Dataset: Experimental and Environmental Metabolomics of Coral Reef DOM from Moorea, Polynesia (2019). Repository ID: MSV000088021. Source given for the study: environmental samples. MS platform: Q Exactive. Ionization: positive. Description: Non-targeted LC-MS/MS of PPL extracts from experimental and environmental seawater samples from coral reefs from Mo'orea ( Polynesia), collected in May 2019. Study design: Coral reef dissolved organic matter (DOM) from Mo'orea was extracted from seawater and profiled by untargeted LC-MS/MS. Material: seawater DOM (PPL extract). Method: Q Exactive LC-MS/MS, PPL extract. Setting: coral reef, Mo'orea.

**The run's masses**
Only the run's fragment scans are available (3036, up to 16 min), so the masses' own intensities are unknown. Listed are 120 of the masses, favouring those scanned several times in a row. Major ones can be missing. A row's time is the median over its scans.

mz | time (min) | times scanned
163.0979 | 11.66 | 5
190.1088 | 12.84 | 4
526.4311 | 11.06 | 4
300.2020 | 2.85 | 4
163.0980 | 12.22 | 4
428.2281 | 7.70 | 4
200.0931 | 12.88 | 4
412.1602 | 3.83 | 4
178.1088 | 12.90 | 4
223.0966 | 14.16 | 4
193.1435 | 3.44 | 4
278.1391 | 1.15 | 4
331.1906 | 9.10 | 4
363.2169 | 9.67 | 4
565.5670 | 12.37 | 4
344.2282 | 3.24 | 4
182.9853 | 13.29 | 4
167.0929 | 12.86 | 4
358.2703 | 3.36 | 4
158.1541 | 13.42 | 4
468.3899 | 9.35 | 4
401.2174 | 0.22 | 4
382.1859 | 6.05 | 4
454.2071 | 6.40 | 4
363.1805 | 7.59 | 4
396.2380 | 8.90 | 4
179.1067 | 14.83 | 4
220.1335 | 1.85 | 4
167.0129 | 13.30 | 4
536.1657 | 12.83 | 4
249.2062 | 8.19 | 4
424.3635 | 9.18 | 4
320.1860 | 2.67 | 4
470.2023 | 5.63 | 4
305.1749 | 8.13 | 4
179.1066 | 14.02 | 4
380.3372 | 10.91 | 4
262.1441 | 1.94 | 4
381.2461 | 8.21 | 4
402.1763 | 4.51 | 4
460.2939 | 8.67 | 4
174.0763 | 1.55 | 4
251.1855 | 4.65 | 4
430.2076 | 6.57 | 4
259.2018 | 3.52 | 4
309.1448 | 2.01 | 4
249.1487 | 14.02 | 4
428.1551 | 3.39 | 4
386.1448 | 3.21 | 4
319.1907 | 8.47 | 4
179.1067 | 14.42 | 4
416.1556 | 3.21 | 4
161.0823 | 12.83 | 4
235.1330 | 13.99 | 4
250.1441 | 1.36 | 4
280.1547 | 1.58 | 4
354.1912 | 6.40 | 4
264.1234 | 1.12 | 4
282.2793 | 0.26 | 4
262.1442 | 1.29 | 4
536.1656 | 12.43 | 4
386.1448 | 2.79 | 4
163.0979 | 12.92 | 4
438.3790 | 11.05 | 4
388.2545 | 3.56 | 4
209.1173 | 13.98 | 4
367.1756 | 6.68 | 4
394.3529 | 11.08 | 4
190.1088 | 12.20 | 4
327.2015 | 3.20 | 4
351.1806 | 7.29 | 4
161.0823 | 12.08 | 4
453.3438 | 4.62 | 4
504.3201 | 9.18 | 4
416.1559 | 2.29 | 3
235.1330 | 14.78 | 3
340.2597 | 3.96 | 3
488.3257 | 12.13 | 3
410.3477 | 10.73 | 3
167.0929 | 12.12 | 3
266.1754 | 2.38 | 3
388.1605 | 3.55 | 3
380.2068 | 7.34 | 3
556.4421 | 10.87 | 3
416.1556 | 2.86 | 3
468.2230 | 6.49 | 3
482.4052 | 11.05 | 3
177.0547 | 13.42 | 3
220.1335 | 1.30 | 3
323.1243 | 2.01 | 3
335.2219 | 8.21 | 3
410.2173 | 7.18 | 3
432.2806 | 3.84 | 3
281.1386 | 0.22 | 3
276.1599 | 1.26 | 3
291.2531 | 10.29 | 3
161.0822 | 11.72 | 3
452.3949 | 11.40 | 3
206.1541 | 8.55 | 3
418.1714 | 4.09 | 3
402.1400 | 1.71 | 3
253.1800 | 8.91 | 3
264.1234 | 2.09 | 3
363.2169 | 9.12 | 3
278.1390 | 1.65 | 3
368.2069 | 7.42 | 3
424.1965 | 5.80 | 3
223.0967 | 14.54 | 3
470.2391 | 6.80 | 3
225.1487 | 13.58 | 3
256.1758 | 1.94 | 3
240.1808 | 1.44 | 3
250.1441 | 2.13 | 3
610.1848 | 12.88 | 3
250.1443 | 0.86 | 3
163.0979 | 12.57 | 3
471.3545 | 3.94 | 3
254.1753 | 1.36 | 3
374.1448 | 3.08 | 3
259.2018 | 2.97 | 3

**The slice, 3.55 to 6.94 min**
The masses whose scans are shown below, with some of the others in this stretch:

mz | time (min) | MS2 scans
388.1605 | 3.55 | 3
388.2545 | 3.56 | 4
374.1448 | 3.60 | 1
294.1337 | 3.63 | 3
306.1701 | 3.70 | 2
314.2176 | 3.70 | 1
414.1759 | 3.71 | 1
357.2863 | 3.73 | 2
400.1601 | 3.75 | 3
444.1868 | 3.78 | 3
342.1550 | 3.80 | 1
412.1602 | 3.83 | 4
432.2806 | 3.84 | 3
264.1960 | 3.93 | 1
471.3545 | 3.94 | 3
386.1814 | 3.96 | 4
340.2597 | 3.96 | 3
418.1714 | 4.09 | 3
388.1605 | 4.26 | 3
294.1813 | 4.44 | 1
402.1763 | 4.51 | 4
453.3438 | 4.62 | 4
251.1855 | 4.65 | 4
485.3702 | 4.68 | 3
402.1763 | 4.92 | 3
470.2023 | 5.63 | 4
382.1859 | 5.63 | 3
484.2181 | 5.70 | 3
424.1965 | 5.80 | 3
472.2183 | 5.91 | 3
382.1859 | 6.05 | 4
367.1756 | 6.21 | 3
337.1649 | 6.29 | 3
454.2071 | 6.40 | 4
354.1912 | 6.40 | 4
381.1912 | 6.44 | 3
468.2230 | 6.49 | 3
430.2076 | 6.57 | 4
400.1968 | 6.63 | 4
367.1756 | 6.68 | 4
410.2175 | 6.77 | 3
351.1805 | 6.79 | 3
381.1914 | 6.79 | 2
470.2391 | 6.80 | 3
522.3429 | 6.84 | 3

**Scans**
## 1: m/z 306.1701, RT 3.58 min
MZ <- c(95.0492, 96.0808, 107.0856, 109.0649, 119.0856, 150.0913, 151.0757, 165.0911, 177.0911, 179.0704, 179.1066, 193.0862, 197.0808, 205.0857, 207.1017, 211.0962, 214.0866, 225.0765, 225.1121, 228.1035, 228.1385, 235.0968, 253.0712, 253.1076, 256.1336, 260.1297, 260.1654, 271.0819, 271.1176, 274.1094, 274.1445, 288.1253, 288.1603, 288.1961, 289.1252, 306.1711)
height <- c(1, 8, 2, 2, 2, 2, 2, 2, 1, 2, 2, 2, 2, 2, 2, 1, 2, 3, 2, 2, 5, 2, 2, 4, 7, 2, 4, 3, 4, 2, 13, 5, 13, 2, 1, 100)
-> Ion C17H24NO4+, likely [M+H]+ of C17H23NO4; structure open.
Fragment ions: 306.1711: C17H24NO4+ precursor; 288.1603: C17H22NO3+ (H2O lost); 274.1445: C16H20NO3+ (CH4O lost); 260.1654: C16H22NO2+ (CH2O2 lost); 256.1336: C16H18NO2+; 235.0968: C13H15O4+ (C4H9N lost); 228.1385: C15H18NO+ (C2H6O3 lost); 225.1121: C12H17O4+ (C5H7N lost); 211.0962: C11H15O4+ (C6H9N lost); 207.1017: C12H15O3+ (C5H9NO lost); 205.0857: C12H13O3+; 197.0808: C10H13O4+; 193.0862: C11H13O3+; 179.1066: C11H15O2+; 179.0704: C10H11O3+; 177.0911: C11H13O2+; 165.0911: C10H13O2+; 151.0757: C9H11O2+; 150.0913: C9H12NO+; 119.0856: C9H11+; 109.0649: C7H9O+; 107.0856: C8H11+; 96.0808: C6H10N+; 95.0492: C6H7O+

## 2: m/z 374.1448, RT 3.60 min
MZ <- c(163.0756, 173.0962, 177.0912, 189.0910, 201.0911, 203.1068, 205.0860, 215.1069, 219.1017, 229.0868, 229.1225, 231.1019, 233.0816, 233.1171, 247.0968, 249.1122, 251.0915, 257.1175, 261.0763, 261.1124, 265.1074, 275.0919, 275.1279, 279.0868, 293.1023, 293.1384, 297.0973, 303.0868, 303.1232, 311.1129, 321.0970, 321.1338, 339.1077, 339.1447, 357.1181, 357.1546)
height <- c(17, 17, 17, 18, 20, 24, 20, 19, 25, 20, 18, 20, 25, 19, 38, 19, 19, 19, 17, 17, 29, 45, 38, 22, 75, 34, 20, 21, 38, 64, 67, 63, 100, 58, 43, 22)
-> Ion C16H24NO9+, likely [M+NH4]+ of C16H20O9; structure open.
Fragment ions: 357.1181: C16H21O9+ (NH3 lost); 339.1077: C16H19O8+ (H2O + NH3 lost); 321.0970: C16H17O7+ (2 H2O + NH3 lost); 311.1129: C15H19O7+ (CH5NO2 lost); 303.0868: C16H15O6+; 297.0973: C14H17O7+ (C2H7NO2 lost); 293.1023: C15H17O6+; 279.0868: C14H15O6+; 275.0919: C15H15O5+; 265.1074: C14H17O5+; 261.1124: C15H17O4+; 261.0763: C14H13O5+; 251.0915: C13H15O5+; 249.1122: C14H17O4+; 247.0968: C14H15O4+; 233.1171: C14H17O3+; 233.0816: C13H13O4+; 231.1019: C14H15O3+; 229.1225: C15H17O2+; 229.0868: C14H13O3+; 219.1017: C13H15O3+; 215.1069: C14H15O2+; 205.0860: C12H13O3+; 203.1068: C13H15O2+; 201.0911: C13H13O2+; 189.0910: C12H13O2+; 177.0912: C11H13O2+; 173.0962: C12H13O+; 163.0756: C10H11O2+

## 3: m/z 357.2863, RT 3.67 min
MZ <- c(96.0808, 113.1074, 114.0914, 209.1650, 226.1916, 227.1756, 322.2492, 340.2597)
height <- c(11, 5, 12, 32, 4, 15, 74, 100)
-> Composition C18H37N4O3+; not identified further.
Fragment ions: 340.2597: C18H34N3O3+ (NH3 lost); 322.2492: C18H32N3O2+ (H2O + NH3 lost); 227.1756: C12H23N2O2+; 226.1916: C12H24N3O+; 209.1650: C12H21N2O+; 114.0914: C6H12NO+; 113.1074: C6H13N2+; 96.0808: C6H10N+
Possible structures (probability): O=C1CCCCCNC(=O)CCCCCNC(=O)CCCCCN1 as [M+NH4]+ 0.22; NCCCCCC(=O)NCCCCCC(=O)NCCCCCC(N)=O as [M+H]+ (in silico) 0.05; none of these 0.73

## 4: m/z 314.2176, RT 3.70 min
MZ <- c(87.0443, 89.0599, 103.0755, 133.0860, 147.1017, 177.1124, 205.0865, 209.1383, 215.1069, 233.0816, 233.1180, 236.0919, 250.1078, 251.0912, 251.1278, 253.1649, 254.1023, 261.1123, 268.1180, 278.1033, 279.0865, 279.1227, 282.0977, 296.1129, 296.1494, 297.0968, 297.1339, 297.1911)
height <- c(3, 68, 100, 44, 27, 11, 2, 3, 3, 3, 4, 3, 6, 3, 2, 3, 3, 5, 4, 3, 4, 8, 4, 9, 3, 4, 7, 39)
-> Ion C13H32NO7+, likely [M+NH4]+ of C13H28O7; structure open.
Fragment ions: 297.1911: C13H29O7+ (NH3 lost); 147.1017: C7H15O3+; 133.0860: C6H13O3+; 103.0755: C5H11O2+; 89.0599: C4H9O2+
Possible structures for C13H28O7 [M+NH4]+ (probability): hexaethylene glycol monomethyl ether, COCCOCCOCCOCCOCCOCCO 0.46; none of these 0.54

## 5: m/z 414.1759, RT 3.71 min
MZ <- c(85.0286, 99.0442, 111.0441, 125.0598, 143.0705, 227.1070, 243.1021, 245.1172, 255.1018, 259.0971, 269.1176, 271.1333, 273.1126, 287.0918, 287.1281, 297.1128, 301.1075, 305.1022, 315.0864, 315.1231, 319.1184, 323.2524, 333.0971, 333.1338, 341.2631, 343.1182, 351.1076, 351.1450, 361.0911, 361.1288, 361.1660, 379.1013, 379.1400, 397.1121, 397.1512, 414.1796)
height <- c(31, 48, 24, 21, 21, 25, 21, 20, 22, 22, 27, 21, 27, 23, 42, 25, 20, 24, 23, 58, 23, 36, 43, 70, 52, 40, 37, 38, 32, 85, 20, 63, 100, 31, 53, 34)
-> Ion C19H28NO9+, likely [M+NH4]+ of C19H24O9; structure open.
Fragment ions: 414.1796: C19H28NO9+ precursor; 379.1400: C19H23O8+ (H2O + NH3 lost); 361.1288: C19H21O7+ (2 H2O + NH3 lost); 351.1450: C18H23O7+ (CH5NO2 lost); 351.1076: C17H19O8+; 343.1182: C19H19O6+; 333.1338: C18H21O6+; 333.0971: C17H17O7+; 319.1184: C17H19O6+; 315.1231: C18H19O5+; 315.0864: C17H15O6+; 305.1022: C16H17O6+; 301.1075: C17H17O5+; 297.1128: C18H17O4+; 287.1281: C17H19O4+; 287.0918: C16H15O5+; 273.1126: C16H17O4+; 271.1333: C17H19O3+; 269.1176: C17H17O3+; 255.1018: C16H15O3+; 245.1172: C15H17O3+; 227.1070: C15H15O2+; 143.0705: C7H11O3+; 125.0598: C7H9O2+; 111.0441: C6H7O2+; 99.0442: C5H7O2+; 85.0286: C4H5O2+

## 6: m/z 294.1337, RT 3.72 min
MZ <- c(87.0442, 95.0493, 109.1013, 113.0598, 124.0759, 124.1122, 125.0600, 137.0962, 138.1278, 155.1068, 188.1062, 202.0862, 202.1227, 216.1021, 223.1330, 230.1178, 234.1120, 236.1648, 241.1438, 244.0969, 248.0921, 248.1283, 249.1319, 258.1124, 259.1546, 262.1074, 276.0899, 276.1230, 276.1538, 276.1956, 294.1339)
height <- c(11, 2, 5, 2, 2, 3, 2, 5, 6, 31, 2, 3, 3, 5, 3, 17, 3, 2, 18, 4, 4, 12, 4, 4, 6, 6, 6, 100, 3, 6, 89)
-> Ion C15H20NO5+, likely [M+H]+ of C15H19NO5; structure open.
Fragment ions: 294.1339: C15H20NO5+ precursor; 276.1230: C15H18NO4+ (H2O lost); 262.1074: C14H16NO4+ (CH4O lost); 258.1124: C15H16NO3+ (2 H2O lost); 248.1283: C14H18NO3+ (CH2O2 lost); 230.1178: C14H16NO2+ (CH2O2 + H2O lost); 216.1021: C13H14NO2+ (C2H6O3 lost); 155.1068: C9H15O2+; 138.1278: C9H16N+; 137.0962: C9H13O+; 109.1013: C8H13+; 87.0442: C4H7O2+

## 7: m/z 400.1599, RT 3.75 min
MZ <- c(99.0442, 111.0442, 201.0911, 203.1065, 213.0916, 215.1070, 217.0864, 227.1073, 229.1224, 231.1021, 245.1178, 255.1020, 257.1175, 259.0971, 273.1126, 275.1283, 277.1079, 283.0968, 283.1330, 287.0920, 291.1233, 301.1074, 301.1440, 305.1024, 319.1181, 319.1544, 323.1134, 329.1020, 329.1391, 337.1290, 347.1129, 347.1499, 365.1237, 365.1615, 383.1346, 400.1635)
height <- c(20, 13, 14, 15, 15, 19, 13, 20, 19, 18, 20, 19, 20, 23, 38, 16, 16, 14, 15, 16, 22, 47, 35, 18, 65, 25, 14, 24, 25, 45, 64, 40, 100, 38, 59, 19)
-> Ion C18H26NO9+, likely [M+NH4]+ of C18H22O9; structure open.
Fragment ions: 400.1635: C18H26NO9+ precursor; 383.1346: C18H23O9+ (NH3 lost); 365.1237: C18H21O8+ (H2O + NH3 lost); 347.1129: C18H19O7+ (2 H2O + NH3 lost); 337.1290: C17H21O7+ (CH5NO2 lost); 329.1020: C18H17O6+; 323.1134: C16H19O7+ (C2H7NO2 lost); 319.1181: C17H19O6+; 305.1024: C16H17O6+; 301.1074: C17H17O5+; 291.1233: C16H19O5+; 287.0920: C16H15O5+; 283.0968: C17H15O4+; 277.1079: C15H17O5+; 275.1283: C16H19O4+; 273.1126: C16H17O4+; 259.0971: C15H15O4+; 257.1175: C16H17O3+; 255.1020: C16H15O3+; 245.1178: C15H17O3+; 231.1021: C14H15O3+; 229.1224: C15H17O2+; 227.1073: C15H15O2+; 217.0864: C13H13O3+; 215.1070: C14H15O2+; 213.0916: C14H13O2+; 203.1065: C13H15O2+; 201.0911: C13H13O2+; 111.0442: C6H7O2+; 99.0442: C5H7O2+

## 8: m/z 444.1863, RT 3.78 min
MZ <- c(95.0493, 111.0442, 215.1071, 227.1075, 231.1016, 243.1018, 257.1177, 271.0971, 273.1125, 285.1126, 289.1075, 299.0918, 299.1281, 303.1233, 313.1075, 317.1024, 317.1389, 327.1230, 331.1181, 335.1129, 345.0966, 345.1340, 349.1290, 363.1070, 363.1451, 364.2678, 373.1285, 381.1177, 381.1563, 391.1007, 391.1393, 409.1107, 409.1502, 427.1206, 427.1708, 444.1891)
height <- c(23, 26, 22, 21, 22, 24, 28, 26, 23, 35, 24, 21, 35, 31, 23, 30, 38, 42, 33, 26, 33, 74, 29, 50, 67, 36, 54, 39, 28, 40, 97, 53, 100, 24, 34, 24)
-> Ion C20H30NO10+, likely [M+NH4]+ of C20H26O10; structure open.
Fragment ions: 444.1891: C20H30NO10+ precursor; 409.1502: C20H25O9+ (H2O + NH3 lost); 391.1393: C20H23O8+ (2 H2O + NH3 lost); 381.1177: C18H21O9+; 373.1285: C20H21O7+; 363.1451: C19H23O7+; 363.1070: C18H19O8+; 349.1290: C18H21O7+; 345.1340: C19H21O6+; 345.0966: C18H17O7+; 335.1129: C17H19O7+; 331.1181: C18H19O6+; 327.1230: C19H19O5+; 317.1389: C18H21O5+; 317.1024: C17H17O6+; 313.1075: C18H17O5+; 303.1233: C17H19O5+; 299.1281: C18H19O4+; 299.0918: C17H15O5+; 285.1126: C17H17O4+; 243.1018: C15H15O3+; 231.1016: C14H15O3+; 227.1075: C15H15O2+; 215.1071: C14H15O2+; 111.0442: C6H7O2+; 95.0493: C6H7O+

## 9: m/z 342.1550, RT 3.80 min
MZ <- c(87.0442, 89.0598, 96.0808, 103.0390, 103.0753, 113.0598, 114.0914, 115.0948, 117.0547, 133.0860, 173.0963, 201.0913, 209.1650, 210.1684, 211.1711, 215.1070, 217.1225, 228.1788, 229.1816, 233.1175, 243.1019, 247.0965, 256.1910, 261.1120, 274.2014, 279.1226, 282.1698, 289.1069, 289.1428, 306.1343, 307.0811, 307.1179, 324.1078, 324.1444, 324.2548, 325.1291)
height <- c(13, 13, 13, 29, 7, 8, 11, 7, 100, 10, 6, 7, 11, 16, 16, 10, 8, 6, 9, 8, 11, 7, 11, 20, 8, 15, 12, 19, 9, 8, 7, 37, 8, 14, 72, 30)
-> Ion C16H24NO7+, likely [M+NH4]+ of C16H20O7; structure open.
Fragment ions: 325.1291: C16H21O7+ (NH3 lost); 324.1444: C16H22NO6+ (H2O lost); 307.1179: C16H19O6+ (H2O + NH3 lost); 306.1343: C16H20NO5+ (2 H2O lost); 289.1069: C16H17O5+ (2 H2O + NH3 lost); 279.1226: C15H19O5+ (CH5NO2 lost); 261.1120: C15H17O4+; 247.0965: C14H15O4+; 243.1019: C15H15O3+; 233.1175: C14H17O3+; 217.1225: C14H17O2+; 215.1070: C14H15O2+; 201.0913: C13H13O2+; 173.0963: C12H13O+; 133.0860: C6H13O3+; 117.0547: C5H9O3+; 113.0598: C6H9O2+; 103.0753: C5H11O2+; 103.0390: C4H7O3+; 89.0598: C4H9O2+; 87.0442: C4H7O2+

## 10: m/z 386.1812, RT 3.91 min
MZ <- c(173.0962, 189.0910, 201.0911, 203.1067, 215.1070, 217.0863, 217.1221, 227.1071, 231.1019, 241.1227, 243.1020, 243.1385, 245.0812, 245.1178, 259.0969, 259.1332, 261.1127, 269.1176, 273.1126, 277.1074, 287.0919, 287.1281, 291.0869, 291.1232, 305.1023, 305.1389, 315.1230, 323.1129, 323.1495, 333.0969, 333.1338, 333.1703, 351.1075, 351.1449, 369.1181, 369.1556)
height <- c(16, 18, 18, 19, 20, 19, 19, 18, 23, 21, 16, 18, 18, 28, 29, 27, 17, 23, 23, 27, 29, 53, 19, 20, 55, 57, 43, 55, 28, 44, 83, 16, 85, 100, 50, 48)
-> Ion C18H28NO8+, likely [M+NH4]+ of C18H24O8; structure open.
Fragment ions: 369.1556: C18H25O8+ (NH3 lost); 351.1449: C18H23O7+ (H2O + NH3 lost); 333.1338: C18H21O6+ (2 H2O + NH3 lost); 323.1495: C17H23O6+ (CH5NO2 lost); 323.1129: C16H19O7+; 315.1230: C18H19O5+; 305.1389: C17H21O5+; 305.1023: C16H17O6+; 291.1232: C16H19O5+; 291.0869: C15H15O6+; 287.1281: C17H19O4+; 287.0919: C16H15O5+; 277.1074: C15H17O5+; 273.1126: C16H17O4+; 269.1176: C17H17O3+; 261.1127: C15H17O4+; 259.1332: C16H19O3+; 259.0969: C15H15O4+; 245.1178: C15H17O3+; 243.1385: C16H19O2+; 243.1020: C15H15O3+; 241.1227: C16H17O2+; 227.1071: C15H15O2+; 217.1221: C14H17O2+; 203.1067: C13H15O2+; 201.0911: C13H13O2+; 189.0910: C12H13O2+; 173.0962: C12H13O+

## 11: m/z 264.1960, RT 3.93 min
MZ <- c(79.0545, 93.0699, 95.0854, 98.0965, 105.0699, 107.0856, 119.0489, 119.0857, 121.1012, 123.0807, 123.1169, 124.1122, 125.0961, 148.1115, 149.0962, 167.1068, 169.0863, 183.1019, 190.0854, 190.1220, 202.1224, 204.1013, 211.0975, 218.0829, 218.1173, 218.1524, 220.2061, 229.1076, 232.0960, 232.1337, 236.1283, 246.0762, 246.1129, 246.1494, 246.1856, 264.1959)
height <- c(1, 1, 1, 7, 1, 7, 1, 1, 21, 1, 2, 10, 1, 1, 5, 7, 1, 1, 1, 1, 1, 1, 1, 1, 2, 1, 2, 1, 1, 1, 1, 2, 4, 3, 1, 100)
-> Composition C16H26NO2+; not identified further.
Fragment ions: 264.1959: C16H26NO2+ precursor; 246.1856: C16H24NO+ (H2O lost); 220.2061: C15H26N+ (CO2 lost); 167.1068: C10H15O2+ (C6H11N lost); 149.0962: C10H13O+; 124.1122: C8H14N+; 123.1169: C9H15+; 121.1012: C9H13+; 107.0856: C8H11+; 105.0699: C8H9+; 98.0965: C6H12N+; 93.0699: C7H9+

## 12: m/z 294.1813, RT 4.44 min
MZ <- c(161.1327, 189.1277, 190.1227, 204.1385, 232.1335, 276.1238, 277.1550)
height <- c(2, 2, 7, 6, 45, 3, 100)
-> Composition C15H24N3O3+; not identified further.
Fragment ions: 277.1550: C15H21N2O3+ (NH3 lost); 232.1335: C14H18NO2+ (CH6N2O lost); 204.1385: C13H18NO+ (C2H6N2O2 lost); 190.1227: C12H16NO+

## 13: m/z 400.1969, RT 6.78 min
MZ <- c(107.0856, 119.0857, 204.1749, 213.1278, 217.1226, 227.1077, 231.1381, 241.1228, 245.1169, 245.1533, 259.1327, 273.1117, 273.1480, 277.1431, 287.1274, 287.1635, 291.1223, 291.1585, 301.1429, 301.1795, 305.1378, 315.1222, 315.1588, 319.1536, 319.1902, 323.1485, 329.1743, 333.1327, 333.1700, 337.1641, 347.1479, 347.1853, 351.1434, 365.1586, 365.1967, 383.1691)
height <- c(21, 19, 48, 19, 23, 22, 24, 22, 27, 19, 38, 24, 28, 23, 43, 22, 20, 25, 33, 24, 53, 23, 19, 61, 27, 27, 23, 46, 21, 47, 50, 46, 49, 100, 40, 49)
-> Composition C19H30NO8+; not identified further.
Fragment ions: 351.1434: C18H23O7+; 337.1641: C18H25O6+ (CH5NO2 lost); 333.1327: C18H21O6+; 323.1485: C17H23O6+ (C2H7NO2 lost); 319.1536: C18H23O5+; 315.1222: C18H19O5+; 305.1378: C17H21O5+; 301.1429: C18H21O4+; 291.1585: C17H23O4+; 291.1223: C16H19O5+; 287.1635: C18H23O3+; 287.1274: C17H19O4+; 277.1431: C16H21O4+; 273.1480: C17H21O3+; 273.1117: C16H17O4+; 259.1327: C16H19O3+; 245.1533: C16H21O2+; 241.1228: C16H17O2+; 231.1381: C15H19O2+; 217.1226: C14H17O2+; 213.1278: C15H17O+; 204.1749: C14H22N+; 119.0857: C9H11+; 107.0856: C8H11+

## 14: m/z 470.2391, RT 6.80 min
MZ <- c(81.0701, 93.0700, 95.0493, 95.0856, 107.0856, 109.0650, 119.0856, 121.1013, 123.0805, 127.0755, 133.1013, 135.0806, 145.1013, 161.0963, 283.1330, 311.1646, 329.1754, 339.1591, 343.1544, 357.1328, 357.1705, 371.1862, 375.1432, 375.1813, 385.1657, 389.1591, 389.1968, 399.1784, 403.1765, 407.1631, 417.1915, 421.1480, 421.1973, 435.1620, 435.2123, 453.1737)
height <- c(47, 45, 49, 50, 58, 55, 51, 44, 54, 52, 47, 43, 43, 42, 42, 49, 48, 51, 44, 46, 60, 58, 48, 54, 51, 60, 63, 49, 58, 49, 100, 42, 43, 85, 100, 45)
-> Ion C23H36NO9+, likely [M+NH4]+ of C23H32O9; structure open.
Fragment ions: 417.1915: C23H29O7+ (2 H2O + NH3 lost); 403.1765: C22H27O7+; 389.1968: C22H29O6+; 389.1591: C21H25O7+; 385.1657: C22H25O6+; 375.1813: C21H27O6+; 375.1432: C20H23O7+; 371.1862: C22H27O5+; 357.1705: C21H25O5+; 357.1328: C20H21O6+; 343.1544: C20H23O5+; 339.1591: C21H23O4+; 329.1754: C20H25O4+; 311.1646: C20H23O3+; 161.0963: C11H13O+; 145.1013: C11H13+; 135.0806: C9H11O+; 133.1013: C10H13+; 127.0755: C7H11O2+; 123.0805: C8H11O+; 121.1013: C9H13+; 119.0856: C9H11+; 109.0650: C7H9O+; 107.0856: C8H11+; 95.0856: C7H11+; 95.0493: C6H7O+; 93.0700: C7H9+; 81.0701: C6H9+

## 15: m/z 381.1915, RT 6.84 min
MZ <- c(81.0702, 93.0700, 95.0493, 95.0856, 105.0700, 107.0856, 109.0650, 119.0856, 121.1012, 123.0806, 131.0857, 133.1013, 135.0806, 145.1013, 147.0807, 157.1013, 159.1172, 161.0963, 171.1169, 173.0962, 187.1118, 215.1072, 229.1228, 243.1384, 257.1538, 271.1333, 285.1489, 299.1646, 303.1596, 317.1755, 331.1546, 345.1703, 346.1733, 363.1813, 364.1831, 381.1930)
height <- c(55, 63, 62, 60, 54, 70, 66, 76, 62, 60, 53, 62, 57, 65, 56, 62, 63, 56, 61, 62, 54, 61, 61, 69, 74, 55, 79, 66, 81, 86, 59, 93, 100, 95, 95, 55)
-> Ion C20H29O7+, likely [M+H]+ of C20H28O7; structure open.
Fragment ions: 381.1930: C20H29O7+ precursor; 363.1813: C20H27O6+ (H2O lost); 345.1703: C20H25O5+ (2 H2O lost); 331.1546: C19H23O5+; 317.1755: C19H25O4+ (CH2O2 + H2O lost); 303.1596: C18H23O4+ (C2H6O3 lost); 299.1646: C19H23O3+; 285.1489: C18H21O3+; 271.1333: C17H19O3+; 257.1538: C17H21O2+; 243.1384: C16H19O2+; 229.1228: C15H17O2+; 215.1072: C14H15O2+; 187.1118: C13H15O+; 173.0962: C12H13O+; 171.1169: C13H15+; 161.0963: C11H13O+; 159.1172: C12H15+; 157.1013: C12H13+; 147.0807: C10H11O+; 145.1013: C11H13+; 135.0806: C9H11O+; 133.1013: C10H13+; 131.0857: C10H11+; 123.0806: C8H11O+; 121.1012: C9H13+; 119.0856: C9H11+; 109.0650: C7H9O+; 107.0856: C8H11+; 105.0700: C8H9+; 95.0856: C7H11+; 95.0493: C6H7O+; 93.0700: C7H9+; 81.0702: C6H9+

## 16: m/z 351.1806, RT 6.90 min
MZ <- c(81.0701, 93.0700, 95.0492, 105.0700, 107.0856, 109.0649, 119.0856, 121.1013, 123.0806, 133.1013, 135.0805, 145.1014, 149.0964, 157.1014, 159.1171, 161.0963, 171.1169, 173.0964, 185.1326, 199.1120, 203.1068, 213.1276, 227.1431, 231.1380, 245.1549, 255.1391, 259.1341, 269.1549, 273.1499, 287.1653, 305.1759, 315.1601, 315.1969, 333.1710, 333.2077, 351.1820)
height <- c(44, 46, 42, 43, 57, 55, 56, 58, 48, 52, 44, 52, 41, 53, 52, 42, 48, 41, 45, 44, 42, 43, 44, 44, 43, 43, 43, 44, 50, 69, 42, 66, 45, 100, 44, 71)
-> Ion C19H27O6+, likely [M+H]+ of C19H26O6; structure open.
Fragment ions: 351.1820: C19H27O6+ precursor; 315.1601: C19H23O4+ (2 H2O lost); 305.1759: C18H25O4+ (CH2O2 lost); 287.1653: C18H23O3+ (CH2O2 + H2O lost); 259.1341: C16H19O3+ (C3H8O3 lost); 255.1391: C17H19O2+; 231.1380: C15H19O2+; 227.1431: C16H19O+; 213.1276: C15H17O+; 203.1068: C13H15O2+; 199.1120: C14H15O+; 185.1326: C14H17+; 173.0964: C12H13O+; 171.1169: C13H15+; 161.0963: C11H13O+; 159.1171: C12H15+; 157.1014: C12H13+; 149.0964: C10H13O+; 145.1014: C11H13+; 135.0805: C9H11O+; 133.1013: C10H13+; 123.0806: C8H11O+; 121.1013: C9H13+; 119.0856: C9H11+; 109.0649: C7H9O+; 107.0856: C8H11+; 105.0700: C8H9+; 95.0492: C6H7O+; 93.0700: C7H9+; 81.0701: C6H9+

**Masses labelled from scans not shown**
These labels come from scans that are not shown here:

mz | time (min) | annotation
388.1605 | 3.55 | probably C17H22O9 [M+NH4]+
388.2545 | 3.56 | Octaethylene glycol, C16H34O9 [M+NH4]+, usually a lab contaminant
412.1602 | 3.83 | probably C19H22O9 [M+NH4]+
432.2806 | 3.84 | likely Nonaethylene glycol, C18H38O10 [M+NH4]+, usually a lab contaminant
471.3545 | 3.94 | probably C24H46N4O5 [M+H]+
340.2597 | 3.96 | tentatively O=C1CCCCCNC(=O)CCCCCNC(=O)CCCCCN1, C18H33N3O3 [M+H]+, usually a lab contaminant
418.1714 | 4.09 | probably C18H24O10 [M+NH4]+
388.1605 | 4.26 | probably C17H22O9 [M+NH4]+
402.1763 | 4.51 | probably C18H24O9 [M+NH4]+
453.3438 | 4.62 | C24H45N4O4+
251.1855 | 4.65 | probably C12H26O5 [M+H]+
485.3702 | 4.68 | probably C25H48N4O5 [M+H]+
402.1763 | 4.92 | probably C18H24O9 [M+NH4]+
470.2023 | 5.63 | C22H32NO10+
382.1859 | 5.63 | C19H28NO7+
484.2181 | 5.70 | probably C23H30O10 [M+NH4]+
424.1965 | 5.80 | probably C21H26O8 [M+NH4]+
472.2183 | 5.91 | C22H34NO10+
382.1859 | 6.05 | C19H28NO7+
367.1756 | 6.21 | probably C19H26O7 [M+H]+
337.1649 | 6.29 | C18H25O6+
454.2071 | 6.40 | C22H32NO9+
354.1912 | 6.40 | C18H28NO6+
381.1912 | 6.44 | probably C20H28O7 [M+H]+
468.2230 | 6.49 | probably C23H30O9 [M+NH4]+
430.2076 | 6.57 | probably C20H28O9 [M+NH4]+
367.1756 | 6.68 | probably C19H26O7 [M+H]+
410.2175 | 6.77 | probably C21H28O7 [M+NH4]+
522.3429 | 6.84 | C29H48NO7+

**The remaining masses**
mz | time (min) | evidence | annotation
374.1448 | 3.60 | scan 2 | probably C16H20O9 [M+NH4]+
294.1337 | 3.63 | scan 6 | probably C15H19NO5 [M+H]+
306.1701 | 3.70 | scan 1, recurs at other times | probably C17H23NO4 [M+H]+ (perhaps background, or a peak's tail)
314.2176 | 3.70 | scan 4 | probably C13H28O7 [M+NH4]+, in a PEG-type series, so probably a contaminant
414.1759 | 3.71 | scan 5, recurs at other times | probably C19H24O9 [M+NH4]+ (perhaps background, or a peak's tail)
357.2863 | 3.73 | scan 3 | C18H37N4O3+
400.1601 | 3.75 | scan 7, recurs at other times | probably C18H22O9 [M+NH4]+ (perhaps background, or a peak's tail)
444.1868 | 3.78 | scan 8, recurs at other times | probably C20H26O10 [M+NH4]+ (perhaps background, or a peak's tail)
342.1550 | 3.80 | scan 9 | probably C16H20O7 [M+NH4]+
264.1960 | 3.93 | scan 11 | C16H26NO2+
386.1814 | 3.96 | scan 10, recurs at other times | probably C18H24O8 [M+NH4]+ (perhaps background, or a peak's tail)
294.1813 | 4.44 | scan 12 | C15H24N3O3+
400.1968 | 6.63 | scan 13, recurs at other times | C19H30NO8+ (perhaps background, or a peak's tail)
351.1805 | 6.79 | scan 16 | probably C19H26O6 [M+H]+
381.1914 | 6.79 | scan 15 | probably C20H28O7 [M+H]+
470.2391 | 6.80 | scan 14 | probably C23H32O9 [M+NH4]+